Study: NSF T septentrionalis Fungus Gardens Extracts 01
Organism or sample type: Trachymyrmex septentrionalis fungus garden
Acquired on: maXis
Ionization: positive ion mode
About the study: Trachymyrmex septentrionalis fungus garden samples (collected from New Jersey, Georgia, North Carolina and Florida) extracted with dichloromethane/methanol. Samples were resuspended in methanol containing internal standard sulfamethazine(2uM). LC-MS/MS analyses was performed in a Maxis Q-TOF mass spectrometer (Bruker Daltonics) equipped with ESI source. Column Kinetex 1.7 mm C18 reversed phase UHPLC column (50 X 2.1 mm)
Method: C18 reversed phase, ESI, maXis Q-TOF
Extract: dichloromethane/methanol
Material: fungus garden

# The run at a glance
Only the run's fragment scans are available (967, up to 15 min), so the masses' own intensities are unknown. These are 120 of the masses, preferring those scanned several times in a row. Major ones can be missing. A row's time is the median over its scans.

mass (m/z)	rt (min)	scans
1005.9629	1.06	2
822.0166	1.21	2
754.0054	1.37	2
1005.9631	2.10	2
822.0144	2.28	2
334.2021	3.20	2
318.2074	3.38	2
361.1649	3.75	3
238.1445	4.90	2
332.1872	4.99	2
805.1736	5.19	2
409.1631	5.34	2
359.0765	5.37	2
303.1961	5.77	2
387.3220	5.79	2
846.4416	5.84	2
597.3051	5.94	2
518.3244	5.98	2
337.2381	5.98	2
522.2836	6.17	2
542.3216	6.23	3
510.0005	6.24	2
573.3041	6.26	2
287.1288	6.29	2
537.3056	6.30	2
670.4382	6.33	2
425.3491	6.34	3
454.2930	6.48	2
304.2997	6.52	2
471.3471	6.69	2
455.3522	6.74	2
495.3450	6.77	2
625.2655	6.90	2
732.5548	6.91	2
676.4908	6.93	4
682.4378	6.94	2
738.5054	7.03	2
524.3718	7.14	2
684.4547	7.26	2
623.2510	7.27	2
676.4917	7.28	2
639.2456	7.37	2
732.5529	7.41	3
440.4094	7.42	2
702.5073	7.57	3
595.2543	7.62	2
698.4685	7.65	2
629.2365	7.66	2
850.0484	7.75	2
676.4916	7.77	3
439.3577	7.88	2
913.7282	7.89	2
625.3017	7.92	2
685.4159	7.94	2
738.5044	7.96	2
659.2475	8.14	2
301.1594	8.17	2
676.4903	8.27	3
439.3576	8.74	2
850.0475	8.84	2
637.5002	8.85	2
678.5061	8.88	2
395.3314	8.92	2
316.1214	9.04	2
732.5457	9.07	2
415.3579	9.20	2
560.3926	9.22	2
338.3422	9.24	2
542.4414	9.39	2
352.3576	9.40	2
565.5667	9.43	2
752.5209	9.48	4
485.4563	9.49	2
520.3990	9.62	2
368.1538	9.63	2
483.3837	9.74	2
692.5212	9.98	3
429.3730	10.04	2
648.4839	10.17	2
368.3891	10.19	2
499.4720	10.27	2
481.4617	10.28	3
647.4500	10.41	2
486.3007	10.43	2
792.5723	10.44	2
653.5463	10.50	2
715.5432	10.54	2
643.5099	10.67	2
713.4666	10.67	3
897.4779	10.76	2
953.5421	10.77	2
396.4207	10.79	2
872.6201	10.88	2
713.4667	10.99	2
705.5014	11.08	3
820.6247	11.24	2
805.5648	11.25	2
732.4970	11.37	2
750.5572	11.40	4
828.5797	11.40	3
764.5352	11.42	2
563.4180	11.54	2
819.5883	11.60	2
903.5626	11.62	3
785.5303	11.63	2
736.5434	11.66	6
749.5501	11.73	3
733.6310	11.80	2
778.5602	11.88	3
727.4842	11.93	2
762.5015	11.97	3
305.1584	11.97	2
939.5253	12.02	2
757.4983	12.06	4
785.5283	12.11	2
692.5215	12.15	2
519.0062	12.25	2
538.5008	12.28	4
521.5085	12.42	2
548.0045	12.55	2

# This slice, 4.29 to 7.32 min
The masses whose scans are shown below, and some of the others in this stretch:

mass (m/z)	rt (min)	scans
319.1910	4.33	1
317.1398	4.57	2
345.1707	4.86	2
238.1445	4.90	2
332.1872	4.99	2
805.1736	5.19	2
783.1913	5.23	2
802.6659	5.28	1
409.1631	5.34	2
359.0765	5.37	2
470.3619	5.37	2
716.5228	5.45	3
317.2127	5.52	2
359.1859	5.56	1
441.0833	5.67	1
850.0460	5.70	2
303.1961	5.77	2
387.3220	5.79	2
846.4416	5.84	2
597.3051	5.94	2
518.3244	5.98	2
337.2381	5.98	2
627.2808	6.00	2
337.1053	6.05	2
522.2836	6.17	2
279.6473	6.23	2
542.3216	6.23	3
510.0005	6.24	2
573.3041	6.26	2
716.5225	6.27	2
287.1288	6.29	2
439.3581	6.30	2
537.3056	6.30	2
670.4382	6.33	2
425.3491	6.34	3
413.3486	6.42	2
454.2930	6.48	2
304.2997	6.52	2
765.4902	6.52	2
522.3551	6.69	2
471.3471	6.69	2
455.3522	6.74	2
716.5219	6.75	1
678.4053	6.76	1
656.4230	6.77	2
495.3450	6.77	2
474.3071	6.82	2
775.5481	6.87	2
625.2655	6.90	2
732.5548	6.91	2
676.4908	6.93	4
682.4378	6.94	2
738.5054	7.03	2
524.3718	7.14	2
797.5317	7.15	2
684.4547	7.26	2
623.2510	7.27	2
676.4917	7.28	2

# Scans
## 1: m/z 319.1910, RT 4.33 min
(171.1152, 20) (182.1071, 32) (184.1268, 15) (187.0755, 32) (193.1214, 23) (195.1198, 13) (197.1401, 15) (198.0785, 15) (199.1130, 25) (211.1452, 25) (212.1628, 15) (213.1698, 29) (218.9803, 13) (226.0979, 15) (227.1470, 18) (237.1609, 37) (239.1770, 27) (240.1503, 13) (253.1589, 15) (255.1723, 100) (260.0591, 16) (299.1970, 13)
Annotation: Composition C19H27O4+; not identified further. This scan alone may not settle the call. Some main peaks are unassigned, so the spectrum may be mixed.

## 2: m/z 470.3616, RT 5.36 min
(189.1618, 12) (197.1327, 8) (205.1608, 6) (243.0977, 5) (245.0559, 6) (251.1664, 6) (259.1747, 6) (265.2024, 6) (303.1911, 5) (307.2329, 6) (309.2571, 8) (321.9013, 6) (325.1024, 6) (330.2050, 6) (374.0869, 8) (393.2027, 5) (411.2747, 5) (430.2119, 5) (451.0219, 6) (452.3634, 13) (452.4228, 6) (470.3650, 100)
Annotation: Tentative composition C30H48NO3+.

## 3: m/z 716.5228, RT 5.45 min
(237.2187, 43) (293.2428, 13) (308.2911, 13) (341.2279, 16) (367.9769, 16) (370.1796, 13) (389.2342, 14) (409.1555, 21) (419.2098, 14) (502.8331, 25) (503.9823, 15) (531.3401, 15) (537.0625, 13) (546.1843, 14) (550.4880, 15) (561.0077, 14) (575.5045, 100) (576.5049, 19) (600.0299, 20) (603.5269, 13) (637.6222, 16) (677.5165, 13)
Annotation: Fragments are those of a phosphatidylethanolamine. Mass fits PE 34:2, C39H74NO8P, as [M+H]+. Only the total of carbons and double bonds is known.
Peak formulas, by exact mass: 575.5045 C37H67O4+

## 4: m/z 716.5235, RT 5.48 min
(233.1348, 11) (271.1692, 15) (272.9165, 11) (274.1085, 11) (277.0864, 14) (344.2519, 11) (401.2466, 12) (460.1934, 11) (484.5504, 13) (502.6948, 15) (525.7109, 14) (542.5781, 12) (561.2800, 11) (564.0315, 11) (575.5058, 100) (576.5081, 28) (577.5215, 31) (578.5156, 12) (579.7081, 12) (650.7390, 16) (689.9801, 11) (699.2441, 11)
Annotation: PE 34:2, C39H74NO8P, [M+H]+; phosphatidylethanolamine by its class-specific fragments.
Peak formulas, by exact mass: 271.1692 C18H23O2+; 401.2466 C21H38O5P+; 578.5156 C36H68NO4+

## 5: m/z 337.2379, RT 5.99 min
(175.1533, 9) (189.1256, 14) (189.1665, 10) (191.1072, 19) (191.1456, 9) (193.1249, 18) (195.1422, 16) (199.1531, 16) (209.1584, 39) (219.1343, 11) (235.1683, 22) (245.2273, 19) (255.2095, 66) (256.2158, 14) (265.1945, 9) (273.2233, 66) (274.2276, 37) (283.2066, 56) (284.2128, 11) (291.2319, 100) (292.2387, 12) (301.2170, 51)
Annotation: C20H33O4+; most likely C20H32O4 as [M+H]+. No structure assigned.
Peak formulas, by exact mass: 191.1072 C12H15O2+; 235.1683 C15H23O2+; 245.2273 C18H29+; 255.2095 C19H27+; 265.1945 C20H25+; 274.2276 C19H30O+•; 283.2066 C20H27O+; 291.2319 C19H31O2+; 292.2387 C19H32O2+•; 301.2170 C20H29O2+

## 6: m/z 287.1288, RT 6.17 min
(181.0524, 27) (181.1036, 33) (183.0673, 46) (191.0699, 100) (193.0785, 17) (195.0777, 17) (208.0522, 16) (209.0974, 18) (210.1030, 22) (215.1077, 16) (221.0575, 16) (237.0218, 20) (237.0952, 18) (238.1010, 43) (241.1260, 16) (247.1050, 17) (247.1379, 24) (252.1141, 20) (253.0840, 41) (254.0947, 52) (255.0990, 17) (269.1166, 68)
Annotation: Tentative composition C17H19O4+. This scan alone may not settle the call.

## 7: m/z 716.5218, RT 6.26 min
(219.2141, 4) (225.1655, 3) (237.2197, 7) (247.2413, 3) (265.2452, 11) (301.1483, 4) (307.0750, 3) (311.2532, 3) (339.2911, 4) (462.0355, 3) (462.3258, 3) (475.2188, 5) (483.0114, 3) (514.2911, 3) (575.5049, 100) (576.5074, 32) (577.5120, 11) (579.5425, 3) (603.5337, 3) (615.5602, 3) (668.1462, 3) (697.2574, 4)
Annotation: [M+H]+ of PE 34:2, C39H74NO8P (rule-based lipid annotation).
Peak formulas, by exact mass: 575.5049 C37H67O4+

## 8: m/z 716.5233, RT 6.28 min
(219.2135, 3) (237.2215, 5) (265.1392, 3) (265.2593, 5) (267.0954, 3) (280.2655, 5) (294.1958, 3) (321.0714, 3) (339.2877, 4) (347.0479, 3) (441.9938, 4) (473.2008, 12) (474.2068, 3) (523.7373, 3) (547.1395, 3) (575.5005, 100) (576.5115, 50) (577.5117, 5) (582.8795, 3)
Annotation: [M+H]+ of PE 34:2, C39H74NO8P (rule-based lipid annotation). Only the total of carbons and double bonds is known.
Peak formulas, by exact mass: 237.2215 C16H29O+; 575.5005 C37H67O4+; 576.5115 C33H71NO4P+

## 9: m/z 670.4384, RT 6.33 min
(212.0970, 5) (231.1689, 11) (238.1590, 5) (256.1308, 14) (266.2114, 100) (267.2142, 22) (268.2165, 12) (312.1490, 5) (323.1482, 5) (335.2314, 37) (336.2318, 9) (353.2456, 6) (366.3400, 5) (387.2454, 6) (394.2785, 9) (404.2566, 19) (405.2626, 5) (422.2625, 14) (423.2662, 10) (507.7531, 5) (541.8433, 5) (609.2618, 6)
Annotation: C33H60N5O9+; most likely C33H59N5O9 as [M+H]+. No structure assigned.
Peak formulas, by exact mass: 238.1590 C17H20N+; 266.2114 C16H28NO2+; 312.1490 C21H18N3+; 323.1482 C17H23O6+; 336.2318 C23H30NO+; 387.2454 C14H35N4O8+; 394.2785 C19H40NO7+; 404.2566 C24H36O5+•
Candidates for C33H59N5O9 [M+H]+, with the chance of each: Stephensiolide I, CCCCCCCCCCCC(=O)NC1C(=O)NC(CO)C(=O)NC(CO)C(=O)NC(C(C)C)C(=O)NC(C(C)CC)C(=O)OC1C, p=26%; something else, p=74%

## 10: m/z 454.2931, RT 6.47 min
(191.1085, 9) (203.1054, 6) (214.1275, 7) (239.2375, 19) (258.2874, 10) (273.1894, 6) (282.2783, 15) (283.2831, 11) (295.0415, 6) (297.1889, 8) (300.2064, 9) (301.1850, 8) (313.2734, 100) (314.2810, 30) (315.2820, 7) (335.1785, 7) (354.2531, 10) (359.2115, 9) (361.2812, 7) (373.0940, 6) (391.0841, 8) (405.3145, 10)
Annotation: [M+H]+ of LPE 16:0, C21H44NO7P (rule-based lipid annotation).
Peak formulas, by exact mass: 239.2375 C16H31O+; 282.2783 C18H36NO+; 313.2734 C19H37O3+

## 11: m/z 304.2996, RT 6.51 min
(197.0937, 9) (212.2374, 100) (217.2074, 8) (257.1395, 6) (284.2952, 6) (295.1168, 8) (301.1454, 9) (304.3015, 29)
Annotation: Composition C21H38N+; not identified further. Class: Benzene and substituted derivatives.
Peak formulas, by exact mass: 212.2374 C14H30N+; 304.3015 precursor

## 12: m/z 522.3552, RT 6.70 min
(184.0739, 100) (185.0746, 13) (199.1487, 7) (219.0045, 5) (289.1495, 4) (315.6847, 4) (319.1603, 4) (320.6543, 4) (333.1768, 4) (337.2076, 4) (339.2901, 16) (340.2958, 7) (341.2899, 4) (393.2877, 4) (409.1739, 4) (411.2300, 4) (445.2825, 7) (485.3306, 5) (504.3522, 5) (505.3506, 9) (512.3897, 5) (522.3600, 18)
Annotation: Composition C26H53NO7P+; not identified further. Class: Glycerophospholipids.
Peak formulas, by exact mass: 184.0739 C5H15NO4P+; 199.1487 C15H19+; 219.0045 C7H8O6P+; 339.2901 C21H39O3+; 522.3600 precursor

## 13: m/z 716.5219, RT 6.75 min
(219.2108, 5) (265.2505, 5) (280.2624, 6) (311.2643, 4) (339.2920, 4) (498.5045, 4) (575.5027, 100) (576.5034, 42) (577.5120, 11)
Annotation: PE 34:2, C39H74NO8P, [M+H]+; phosphatidylethanolamine by its class-specific fragments. Sum composition; the individual chains are not resolved.
Peak formulas, by exact mass: 219.2108 C16H27+; 280.2624 C18H34NO+; 575.5027 C37H67O4+

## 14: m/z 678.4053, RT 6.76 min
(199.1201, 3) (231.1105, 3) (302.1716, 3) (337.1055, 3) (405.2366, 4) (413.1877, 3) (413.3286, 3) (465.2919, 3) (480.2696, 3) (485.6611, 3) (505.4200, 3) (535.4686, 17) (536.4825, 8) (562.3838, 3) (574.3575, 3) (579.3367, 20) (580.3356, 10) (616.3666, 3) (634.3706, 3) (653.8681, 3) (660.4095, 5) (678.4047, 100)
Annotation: C32H57N5NaO9+; most likely C32H57N5O9 as [M+Na]+. No structure assigned. Class: Peptidomimetics. This ion alone may not settle the call.
Peak formulas, by exact mass: 199.1201 C11H16N2Na+; 231.1105 C11H16N2NaO2+; 616.3666 C30H51N5NaO7+; 678.4047 precursor

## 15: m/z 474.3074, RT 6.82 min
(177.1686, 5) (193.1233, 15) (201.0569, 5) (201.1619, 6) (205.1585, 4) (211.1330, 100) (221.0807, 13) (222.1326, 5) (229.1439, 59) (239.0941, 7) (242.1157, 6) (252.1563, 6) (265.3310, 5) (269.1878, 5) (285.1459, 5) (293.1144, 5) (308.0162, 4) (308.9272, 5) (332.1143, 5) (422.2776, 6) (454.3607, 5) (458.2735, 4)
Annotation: Composition C24H44NO8+; not identified further.
Peak formulas, by exact mass: 205.1585 C14H21O+; 211.1330 C12H19O3+; 221.0807 C12H13O4+; 222.1326 C9H20NO5+; 229.1439 C12H21O4+; 458.2735 C23H40NO8+

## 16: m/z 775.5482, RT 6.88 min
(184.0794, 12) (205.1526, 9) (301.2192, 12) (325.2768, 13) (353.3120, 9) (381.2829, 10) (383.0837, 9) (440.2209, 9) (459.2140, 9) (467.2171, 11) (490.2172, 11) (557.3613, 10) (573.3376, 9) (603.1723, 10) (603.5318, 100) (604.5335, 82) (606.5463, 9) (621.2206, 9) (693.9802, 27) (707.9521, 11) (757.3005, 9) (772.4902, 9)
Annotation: Tentative composition C42H80O10P+.
Peak formulas, by exact mass: 381.2829 C19H41O7+; 557.3613 C30H54O7P+; 603.5318 C39H71O4+

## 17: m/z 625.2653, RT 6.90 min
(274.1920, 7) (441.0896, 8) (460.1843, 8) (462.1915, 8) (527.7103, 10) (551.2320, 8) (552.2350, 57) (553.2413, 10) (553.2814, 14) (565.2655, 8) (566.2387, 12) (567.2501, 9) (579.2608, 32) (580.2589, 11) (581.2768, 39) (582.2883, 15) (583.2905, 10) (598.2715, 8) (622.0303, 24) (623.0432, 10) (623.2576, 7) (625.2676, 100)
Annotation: Composition C35H37N4O7+; not identified further. Class: Tetrapyrroles and derivatives.
Peak formulas, by exact mass: 274.1920 C16H24N3O+; 460.1843 C26H26N3O5+; 462.1915 C27H28NO6+; 551.2320 C34H33NO6+•; 552.2350 C34H34NO6+; 553.2814 C33H37N4O4+; 566.2387 C34H34N2O6+•; 567.2501 C34H35N2O6+; 579.2608 C34H35N4O5+; 581.2768 C34H37N4O5+; 625.2676 precursor

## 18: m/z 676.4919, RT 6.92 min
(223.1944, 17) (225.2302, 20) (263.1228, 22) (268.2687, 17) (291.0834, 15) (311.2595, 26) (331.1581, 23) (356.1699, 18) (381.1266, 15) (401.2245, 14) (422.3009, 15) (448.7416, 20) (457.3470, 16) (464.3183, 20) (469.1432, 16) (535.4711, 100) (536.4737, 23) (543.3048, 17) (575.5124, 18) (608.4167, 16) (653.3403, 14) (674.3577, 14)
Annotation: Fragments are those of a phosphatidylethanolamine. Mass fits PE 31:1, C36H70NO8P, as [M+H]+.
Peak formulas, by exact mass: 311.2595 C22H33N+•; 422.3009 C21H45NO5P+; 535.4711 C34H63O4+; 608.4167 C35H61O6P+•

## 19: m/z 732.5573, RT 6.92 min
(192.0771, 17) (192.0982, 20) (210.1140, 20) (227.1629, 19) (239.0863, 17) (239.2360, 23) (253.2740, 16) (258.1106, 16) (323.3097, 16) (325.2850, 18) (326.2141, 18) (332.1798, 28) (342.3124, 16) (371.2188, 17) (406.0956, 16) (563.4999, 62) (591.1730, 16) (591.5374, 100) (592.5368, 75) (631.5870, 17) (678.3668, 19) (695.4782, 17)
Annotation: phosphatidylethanolamine; PE 35:1; C40H78NO8P; [M+H]+.
Peak formulas, by exact mass: 192.0771 C11H12O3+•; 227.1629 C13H23O3+; 239.2360 C16H31O+; 258.1106 C8H21NO6P+; 371.2188 C16H36O7P+

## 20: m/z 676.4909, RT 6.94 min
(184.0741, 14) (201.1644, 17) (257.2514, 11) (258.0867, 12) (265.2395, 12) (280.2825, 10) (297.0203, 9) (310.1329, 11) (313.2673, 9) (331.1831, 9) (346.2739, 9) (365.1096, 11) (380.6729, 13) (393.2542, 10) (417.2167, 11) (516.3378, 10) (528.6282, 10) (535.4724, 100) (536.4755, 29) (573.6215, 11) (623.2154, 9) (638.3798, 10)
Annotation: Composition C36H71NO8P+; not identified further.
Peak formulas, by exact mass: 184.0741 C5H15NO4P+; 201.1644 C15H21+; 310.1329 C16H23O4P+•; 346.2739 C22H36NO2+; 535.4724 C34H63O4+

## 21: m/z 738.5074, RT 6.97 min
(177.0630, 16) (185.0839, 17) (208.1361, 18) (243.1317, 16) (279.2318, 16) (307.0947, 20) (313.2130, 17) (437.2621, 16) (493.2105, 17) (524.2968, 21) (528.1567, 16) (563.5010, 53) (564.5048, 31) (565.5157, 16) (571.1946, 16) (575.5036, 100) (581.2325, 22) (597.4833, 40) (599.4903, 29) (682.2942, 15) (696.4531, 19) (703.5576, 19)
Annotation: phosphatidylethanolamine; PE 36:5; C41H72NO8P; [M+H]+.
Peak formulas, by exact mass: 185.0839 C12H11NO+•; 279.2318 C18H31O2+; 313.2130 C14H34O5P+; 563.5010 C36H67O4+; 575.5036 C37H67O4+

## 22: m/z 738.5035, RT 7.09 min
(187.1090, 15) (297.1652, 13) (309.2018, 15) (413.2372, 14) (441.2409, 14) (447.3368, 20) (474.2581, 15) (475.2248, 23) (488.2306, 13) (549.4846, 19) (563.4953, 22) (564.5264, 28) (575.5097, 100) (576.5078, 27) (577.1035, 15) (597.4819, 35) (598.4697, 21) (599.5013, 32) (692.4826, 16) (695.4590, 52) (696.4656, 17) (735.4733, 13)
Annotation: Tentative composition C39H74NNaO8P+.

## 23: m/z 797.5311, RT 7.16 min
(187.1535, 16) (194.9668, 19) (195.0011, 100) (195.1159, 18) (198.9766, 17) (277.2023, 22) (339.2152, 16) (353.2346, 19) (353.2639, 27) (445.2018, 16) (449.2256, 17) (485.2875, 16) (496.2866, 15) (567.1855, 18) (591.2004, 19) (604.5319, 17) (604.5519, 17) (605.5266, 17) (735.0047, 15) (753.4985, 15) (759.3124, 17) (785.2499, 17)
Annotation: Tentative composition C42H79NaO10P+. This ion alone may not settle the call.

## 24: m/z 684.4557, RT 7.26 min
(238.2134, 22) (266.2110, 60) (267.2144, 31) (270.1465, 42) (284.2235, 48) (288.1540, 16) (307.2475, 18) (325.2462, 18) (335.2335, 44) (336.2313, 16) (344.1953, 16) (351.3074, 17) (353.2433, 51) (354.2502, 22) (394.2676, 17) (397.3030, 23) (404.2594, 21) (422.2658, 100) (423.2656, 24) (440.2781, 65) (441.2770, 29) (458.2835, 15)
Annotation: C34H62N5O9+; most likely C34H61N5O9 as [M+H]+. No structure assigned. Class: Peptidomimetics.
Peak formulas, by exact mass: 266.2110 C16H28NO2+; 284.2235 C19H28N2+•; 288.1540 C12H22N3O5+; 325.2462 C16H31N5O2+•; 335.2335 C19H31N2O3+; 336.2313 C23H30NO+; 344.1953 C19H26N3O3+; 353.2433 C19H33N2O4+; 354.2502 C17H32N5O3+; 397.3030 C17H41N4O6+; 440.2781 C24H40O7+•

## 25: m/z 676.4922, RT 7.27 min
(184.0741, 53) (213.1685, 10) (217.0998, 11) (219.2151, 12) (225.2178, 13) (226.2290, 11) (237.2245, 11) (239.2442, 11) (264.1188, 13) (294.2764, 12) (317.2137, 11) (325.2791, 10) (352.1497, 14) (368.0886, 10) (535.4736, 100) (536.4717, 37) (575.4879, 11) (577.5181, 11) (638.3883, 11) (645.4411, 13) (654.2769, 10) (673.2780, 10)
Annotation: Composition C36H71NO8P+; not identified further. Class: Glycerophospholipids.
Peak formulas, by exact mass: 184.0741 C5H15NO4P+; 317.2137 C23H27N+•; 535.4736 C34H63O4+

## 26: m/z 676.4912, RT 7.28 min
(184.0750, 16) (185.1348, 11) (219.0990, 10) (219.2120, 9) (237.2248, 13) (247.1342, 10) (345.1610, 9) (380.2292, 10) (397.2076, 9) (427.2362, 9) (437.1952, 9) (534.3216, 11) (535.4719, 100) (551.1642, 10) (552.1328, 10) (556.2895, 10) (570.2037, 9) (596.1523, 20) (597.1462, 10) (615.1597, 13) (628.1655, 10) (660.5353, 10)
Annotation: Composition C36H71NO8P+; not identified further. Class: Glycerophospholipids.
Peak formulas, by exact mass: 184.0750 C12H10NO+; 345.1610 C20H26O3P+; 535.4719 C34H63O4+

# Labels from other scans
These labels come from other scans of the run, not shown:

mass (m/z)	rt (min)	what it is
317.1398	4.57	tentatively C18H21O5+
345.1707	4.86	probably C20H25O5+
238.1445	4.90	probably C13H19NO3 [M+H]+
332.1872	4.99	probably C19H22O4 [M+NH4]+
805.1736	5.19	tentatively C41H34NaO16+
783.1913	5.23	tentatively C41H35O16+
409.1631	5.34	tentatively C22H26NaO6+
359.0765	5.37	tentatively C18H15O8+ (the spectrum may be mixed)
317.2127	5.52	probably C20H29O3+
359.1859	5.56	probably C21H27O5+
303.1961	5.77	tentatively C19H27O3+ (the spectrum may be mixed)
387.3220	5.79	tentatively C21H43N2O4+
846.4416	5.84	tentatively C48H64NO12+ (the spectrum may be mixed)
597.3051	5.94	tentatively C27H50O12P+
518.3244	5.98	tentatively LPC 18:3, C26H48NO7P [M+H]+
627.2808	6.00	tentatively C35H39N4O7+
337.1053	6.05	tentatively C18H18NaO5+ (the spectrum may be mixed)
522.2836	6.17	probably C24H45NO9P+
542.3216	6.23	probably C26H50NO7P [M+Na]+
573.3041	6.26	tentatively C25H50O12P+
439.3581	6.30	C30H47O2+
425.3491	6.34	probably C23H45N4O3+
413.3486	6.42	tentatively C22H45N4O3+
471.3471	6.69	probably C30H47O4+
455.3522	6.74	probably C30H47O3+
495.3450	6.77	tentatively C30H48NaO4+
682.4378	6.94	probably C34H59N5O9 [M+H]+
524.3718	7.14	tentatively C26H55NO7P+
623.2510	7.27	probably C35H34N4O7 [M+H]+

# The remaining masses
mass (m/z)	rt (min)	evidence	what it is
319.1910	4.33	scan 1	probably C19H27O4+ (the spectrum may be mixed)
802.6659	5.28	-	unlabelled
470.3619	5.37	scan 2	tentatively C30H48NO3+
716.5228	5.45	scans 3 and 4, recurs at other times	PE 34:2, C39H74NO8P [M+H]+ (perhaps background, or a peak's tail)
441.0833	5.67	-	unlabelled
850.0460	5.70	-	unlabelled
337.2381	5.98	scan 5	probably C20H32O4 [M+H]+
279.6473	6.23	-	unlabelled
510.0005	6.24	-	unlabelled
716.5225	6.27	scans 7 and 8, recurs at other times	PE 34:2, C39H74NO8P [M+H]+ (perhaps background, or a peak's tail)
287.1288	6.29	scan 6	tentatively C17H19O4+
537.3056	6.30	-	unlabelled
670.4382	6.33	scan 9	probably C33H59N5O9 [M+H]+
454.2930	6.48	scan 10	LPE 16:0, C21H44NO7P [M+H]+
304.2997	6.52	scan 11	C21H38N+
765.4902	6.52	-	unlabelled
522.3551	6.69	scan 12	C26H53NO7P+
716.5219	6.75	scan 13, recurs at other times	PE 34:2, C39H74NO8P [M+H]+ (perhaps background, or a peak's tail)
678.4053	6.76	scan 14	probably C32H57N5O9 [M+Na]+
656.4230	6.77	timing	probably [M+H]+ of the molecule that gives 678.4053 (C32H57N5O9)
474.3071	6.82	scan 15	C24H44NO8+
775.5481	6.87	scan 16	tentatively C42H80O10P+
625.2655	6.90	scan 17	C35H37N4O7+
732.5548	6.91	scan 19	PE 35:1, C40H78NO8P [M+H]+
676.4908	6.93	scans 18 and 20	PE 31:1, C36H70NO8P [M+H]+
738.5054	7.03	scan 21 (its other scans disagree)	PE 36:5, C41H72NO8P [M+H]+
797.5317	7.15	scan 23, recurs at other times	tentatively C42H79NaO10P+ (perhaps background, or a peak's tail)
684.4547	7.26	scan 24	probably C34H61N5O9 [M+H]+
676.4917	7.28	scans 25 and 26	C36H71NO8P+

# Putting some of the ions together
- At 6.76 min, 2 masses probably come from one molecule, C32H57N5O9: 678.4053 [M+Na]+ and 656.4230 [M+H]+.